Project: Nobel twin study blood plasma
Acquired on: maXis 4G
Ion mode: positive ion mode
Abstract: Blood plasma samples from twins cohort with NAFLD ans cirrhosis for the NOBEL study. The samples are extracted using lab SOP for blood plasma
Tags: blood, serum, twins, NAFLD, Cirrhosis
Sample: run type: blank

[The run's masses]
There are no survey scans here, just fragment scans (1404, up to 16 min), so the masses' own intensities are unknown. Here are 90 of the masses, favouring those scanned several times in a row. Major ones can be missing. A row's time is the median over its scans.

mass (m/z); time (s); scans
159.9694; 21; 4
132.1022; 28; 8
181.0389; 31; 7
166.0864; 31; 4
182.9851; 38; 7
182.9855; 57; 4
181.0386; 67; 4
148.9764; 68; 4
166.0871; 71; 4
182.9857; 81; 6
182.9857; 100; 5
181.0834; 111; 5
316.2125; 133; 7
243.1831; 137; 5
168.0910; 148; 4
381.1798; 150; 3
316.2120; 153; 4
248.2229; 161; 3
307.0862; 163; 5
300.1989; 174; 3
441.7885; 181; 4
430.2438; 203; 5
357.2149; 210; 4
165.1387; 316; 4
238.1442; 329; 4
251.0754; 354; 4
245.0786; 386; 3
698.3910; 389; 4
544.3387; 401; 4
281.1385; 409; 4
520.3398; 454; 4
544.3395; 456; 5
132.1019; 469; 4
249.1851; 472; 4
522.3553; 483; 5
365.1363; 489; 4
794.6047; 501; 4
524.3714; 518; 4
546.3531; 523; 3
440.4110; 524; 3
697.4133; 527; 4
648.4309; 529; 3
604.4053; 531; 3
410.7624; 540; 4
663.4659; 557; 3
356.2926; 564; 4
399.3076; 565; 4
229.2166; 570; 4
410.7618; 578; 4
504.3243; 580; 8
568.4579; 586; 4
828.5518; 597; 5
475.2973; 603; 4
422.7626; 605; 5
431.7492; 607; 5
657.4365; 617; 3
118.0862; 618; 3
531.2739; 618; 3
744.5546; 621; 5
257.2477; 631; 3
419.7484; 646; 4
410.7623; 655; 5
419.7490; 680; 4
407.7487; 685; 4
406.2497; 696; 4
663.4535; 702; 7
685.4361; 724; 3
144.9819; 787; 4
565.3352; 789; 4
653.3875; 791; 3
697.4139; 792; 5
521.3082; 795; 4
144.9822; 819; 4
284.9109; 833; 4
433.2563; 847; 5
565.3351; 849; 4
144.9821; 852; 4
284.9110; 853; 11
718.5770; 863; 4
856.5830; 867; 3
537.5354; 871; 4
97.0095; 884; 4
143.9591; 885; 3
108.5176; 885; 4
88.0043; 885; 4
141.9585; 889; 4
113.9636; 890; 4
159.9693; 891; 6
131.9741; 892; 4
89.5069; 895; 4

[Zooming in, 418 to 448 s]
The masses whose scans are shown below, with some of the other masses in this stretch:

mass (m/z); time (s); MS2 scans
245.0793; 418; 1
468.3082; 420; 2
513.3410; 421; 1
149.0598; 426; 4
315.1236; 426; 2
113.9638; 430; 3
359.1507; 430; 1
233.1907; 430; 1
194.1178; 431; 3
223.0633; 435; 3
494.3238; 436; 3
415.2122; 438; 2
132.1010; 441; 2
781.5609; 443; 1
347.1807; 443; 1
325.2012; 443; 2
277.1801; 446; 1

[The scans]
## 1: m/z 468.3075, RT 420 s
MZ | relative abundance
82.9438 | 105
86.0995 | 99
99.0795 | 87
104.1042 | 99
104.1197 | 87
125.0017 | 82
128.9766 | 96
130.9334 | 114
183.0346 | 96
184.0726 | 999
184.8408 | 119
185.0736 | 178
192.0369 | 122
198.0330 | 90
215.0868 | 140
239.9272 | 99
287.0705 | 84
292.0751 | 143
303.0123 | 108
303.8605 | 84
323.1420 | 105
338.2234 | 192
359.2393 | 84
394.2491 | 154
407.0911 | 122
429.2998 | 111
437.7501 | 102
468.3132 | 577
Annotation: Formula candidates: C22H47NO7P+ 0.13.

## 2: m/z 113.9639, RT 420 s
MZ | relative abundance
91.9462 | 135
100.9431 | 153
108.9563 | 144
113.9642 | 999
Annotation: Probably not a sample metabolite as such: iron adduct ion, FeC2H4NO+. This scan alone may not settle the call. (p = 0.94)

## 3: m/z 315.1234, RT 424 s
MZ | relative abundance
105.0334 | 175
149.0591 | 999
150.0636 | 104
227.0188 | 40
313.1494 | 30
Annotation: [M+H]+ of C18H18O5, probably Diethylene glycol dibenzoate, O=C(OCCOCCOC(=O)c1ccccc1)c1ccccc1. This scan alone may not settle the call. (p = 0.72).
Candidates for C18H18O5 [M+H]+, with the chance of each:
Diethylene glycol dibenzoate, O=C(OCCOCCOC(=O)c1ccccc1)c1ccccc1, p=0.72
something else, p=0.28
Annotated peaks:
105.0334: C7H5O+ benzoyl
149.0591: C9H9O2+

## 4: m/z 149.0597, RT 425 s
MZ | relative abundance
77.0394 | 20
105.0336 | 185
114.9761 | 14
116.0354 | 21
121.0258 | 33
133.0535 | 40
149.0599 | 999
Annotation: Likely formula C9H8O2 ([M+H]+, ion C9H9O2+). (p = 0.96).
Candidates for C9H8O2 [M+H]+, with the chance of each:
Vinyl benzoate, C=COC(=O)c1ccccc1, p=0.43
2,4-benzodioxepine, C1=c2ccccc2=COCO1, p=0.08
something else, p=0.49
Annotated peaks:
77.0394: C6H5+ (loss of C3H4O2)
105.0336: C7H5O+ (loss of C2H4O)
149.0599: C9H9O2+ (precursor)

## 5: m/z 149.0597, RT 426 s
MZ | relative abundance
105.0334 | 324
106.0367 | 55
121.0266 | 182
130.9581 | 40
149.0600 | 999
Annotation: Likely formula C9H8O2 ([M+H]+, ion C9H9O2+). (p = 0.89).
Candidates for C9H8O2 [M+H]+, with the chance of each:
Vinyl benzoate, C=COC(=O)c1ccccc1, p=0.38
4-Chromanone, O=C1CCOc2ccccc21, p=0.03
something else, p=0.59
Annotated peaks:
105.0334: C7H5O+ (loss of C2H4O)
149.0600: C9H9O2+ (precursor)

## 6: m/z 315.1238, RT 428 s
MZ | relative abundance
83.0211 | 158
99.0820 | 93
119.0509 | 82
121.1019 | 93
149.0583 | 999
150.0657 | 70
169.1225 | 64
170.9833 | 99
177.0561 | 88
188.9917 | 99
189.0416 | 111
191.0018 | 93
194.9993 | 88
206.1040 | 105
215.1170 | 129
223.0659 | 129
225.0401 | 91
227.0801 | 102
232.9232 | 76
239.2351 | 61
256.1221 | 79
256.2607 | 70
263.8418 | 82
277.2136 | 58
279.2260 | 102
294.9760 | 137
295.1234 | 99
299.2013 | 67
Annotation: Ion formula probably C18H19O5+. This scan alone may not settle the call.

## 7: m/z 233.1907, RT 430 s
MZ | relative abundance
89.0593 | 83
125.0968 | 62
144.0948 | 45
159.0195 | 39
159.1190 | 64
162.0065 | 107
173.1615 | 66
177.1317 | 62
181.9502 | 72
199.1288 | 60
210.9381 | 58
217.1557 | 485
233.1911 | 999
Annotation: Fragments with one fitting formula: 125.0968 C8H13O+.

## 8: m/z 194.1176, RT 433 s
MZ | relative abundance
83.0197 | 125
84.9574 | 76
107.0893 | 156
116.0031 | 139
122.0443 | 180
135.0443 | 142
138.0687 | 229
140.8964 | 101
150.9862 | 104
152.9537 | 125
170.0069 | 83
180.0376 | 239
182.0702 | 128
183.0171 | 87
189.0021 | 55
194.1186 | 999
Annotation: Ion formula probably C11H16NO2+.

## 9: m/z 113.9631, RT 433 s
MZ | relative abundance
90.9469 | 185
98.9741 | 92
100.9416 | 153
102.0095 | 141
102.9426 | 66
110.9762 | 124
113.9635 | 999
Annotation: Reads as inorganic or metal-containing ion. (p = 0.65)

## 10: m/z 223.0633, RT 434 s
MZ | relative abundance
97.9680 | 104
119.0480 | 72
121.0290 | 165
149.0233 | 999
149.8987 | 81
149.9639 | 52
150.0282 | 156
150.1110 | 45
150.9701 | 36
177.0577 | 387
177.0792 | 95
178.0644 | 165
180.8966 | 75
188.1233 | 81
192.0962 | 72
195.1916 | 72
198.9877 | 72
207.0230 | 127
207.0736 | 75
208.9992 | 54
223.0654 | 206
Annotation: Probably not a sample metabolite as such: calcium adduct ion, CaC10H15O3+. This scan alone may not settle the call. (p = 0.78)

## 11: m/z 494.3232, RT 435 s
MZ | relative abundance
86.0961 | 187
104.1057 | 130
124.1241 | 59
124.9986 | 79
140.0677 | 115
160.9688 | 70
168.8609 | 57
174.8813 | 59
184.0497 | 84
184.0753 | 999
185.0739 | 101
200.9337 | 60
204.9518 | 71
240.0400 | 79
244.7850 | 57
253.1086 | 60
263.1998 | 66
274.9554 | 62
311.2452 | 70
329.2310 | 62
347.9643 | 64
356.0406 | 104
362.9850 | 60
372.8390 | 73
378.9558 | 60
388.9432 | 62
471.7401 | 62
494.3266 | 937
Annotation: A weak lead: LPC 16:1, C24H48NO7P, [M+H]+. (p = 0.65).
Annotated peaks:
86.0961: C5H12N+
184.0753: C12H10NO+
263.1998: C17H27O2+
494.3266: C24H49NO7P+ (precursor)

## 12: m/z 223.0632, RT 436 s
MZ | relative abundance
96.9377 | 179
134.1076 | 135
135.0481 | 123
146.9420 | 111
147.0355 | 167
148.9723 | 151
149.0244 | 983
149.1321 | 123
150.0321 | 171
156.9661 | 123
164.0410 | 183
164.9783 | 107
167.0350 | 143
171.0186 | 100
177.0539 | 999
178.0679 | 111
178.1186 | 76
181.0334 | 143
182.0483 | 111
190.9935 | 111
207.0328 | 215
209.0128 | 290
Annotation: Probably not a sample metabolite as such: calcium adduct ion, CaC10H15O3+. (p = 0.80)

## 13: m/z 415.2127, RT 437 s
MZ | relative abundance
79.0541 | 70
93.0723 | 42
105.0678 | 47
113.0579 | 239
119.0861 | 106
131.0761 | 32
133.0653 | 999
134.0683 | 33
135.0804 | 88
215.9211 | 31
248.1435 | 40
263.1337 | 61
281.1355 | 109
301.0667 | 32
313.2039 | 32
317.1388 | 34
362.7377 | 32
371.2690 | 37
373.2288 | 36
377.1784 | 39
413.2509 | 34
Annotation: Ion formula probably C24H31O6+. This scan alone may not settle the call. (p = 0.81).
Annotated peaks:
79.0541: C6H7+
119.0861: C9H11+
133.0653: C9H9O+
135.0804: C9H11O+

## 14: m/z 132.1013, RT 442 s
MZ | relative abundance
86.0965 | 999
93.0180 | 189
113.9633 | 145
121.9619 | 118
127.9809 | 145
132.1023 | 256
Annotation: Ion formula probably C6H14NO2+. (p = 0.64).
Candidates for C6H13NO2 [M+H]+, with the chance of each:
Isoleucine, CCC(C)C(N)C(=O)O, p=0.14
something else, p=0.86
Annotated peaks:
86.0965: C5H12N+ (loss of CH2O2)
132.1023: C6H14NO2+ (precursor)

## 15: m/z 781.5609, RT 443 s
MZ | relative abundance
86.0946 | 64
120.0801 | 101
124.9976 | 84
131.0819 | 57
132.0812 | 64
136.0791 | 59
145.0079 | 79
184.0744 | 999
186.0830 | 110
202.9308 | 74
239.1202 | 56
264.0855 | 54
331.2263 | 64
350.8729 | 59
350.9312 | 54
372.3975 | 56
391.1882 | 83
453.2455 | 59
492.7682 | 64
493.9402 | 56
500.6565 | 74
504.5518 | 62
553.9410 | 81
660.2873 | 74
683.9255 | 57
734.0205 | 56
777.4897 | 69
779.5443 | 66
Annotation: Fragments with one fitting formula: 132.0812 C9H10N+, 120.0801 C8H10N+.

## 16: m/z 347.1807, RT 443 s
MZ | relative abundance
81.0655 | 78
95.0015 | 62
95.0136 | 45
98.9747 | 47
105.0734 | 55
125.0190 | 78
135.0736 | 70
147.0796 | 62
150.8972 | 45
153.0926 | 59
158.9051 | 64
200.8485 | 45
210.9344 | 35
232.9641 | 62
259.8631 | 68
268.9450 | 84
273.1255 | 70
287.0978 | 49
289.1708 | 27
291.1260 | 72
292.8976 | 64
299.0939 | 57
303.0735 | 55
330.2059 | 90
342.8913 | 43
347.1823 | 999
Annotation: Ion formula probably C18H28NaO5+. This ion alone may not settle the call.

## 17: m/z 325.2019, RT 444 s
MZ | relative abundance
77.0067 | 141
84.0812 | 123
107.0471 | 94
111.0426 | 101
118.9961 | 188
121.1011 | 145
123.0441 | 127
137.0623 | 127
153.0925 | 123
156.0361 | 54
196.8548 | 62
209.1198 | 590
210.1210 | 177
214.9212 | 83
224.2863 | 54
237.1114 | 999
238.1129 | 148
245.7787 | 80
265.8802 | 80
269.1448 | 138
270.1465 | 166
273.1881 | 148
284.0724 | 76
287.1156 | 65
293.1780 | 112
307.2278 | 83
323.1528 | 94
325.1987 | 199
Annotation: Fragments with one fitting formula: 123.0441 C7H7O2+, 121.1011 C9H13+, 84.0812 C5H10N+.

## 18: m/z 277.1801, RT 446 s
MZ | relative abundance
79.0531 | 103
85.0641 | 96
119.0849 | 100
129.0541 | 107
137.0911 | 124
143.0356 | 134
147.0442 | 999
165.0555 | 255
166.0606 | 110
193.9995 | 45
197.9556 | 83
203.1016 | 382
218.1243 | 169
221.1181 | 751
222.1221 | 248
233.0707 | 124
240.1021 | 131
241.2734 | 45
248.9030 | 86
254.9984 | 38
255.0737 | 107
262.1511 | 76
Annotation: Ion formula C17H25O3+; adduct and structure open. (p = 0.96).
Annotated peaks:
85.0641: C5H9O+
119.0849: C9H11+
129.0541: C6H9O3+
147.0442: C9H7O2+
165.0555: C9H9O3+
221.1181: C13H17O3+ (loss of C4H8)

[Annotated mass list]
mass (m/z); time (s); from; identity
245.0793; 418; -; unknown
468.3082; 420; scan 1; unknown
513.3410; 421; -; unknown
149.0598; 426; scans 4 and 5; probably C9H8O2 [M+H]+
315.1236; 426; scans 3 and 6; likely Diethylene glycol dibenzoate, C18H18O5 [M+H]+, usually a lab contaminant
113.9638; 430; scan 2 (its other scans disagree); probably an iron adduct ion
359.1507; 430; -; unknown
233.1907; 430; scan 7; unknown
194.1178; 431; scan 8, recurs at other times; tentatively C11H16NO2+ (perhaps background, or a peak's tail)
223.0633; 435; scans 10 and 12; probably a calcium adduct ion
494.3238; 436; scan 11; tentatively LPC 16:1, C24H48NO7P [M+H]+
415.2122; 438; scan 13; tentatively C24H31O6+
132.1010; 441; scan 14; tentatively C6H14NO2+
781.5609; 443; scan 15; unknown
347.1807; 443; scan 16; tentatively C18H28NaO5+
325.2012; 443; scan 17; unknown
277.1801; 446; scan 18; C17H25O3+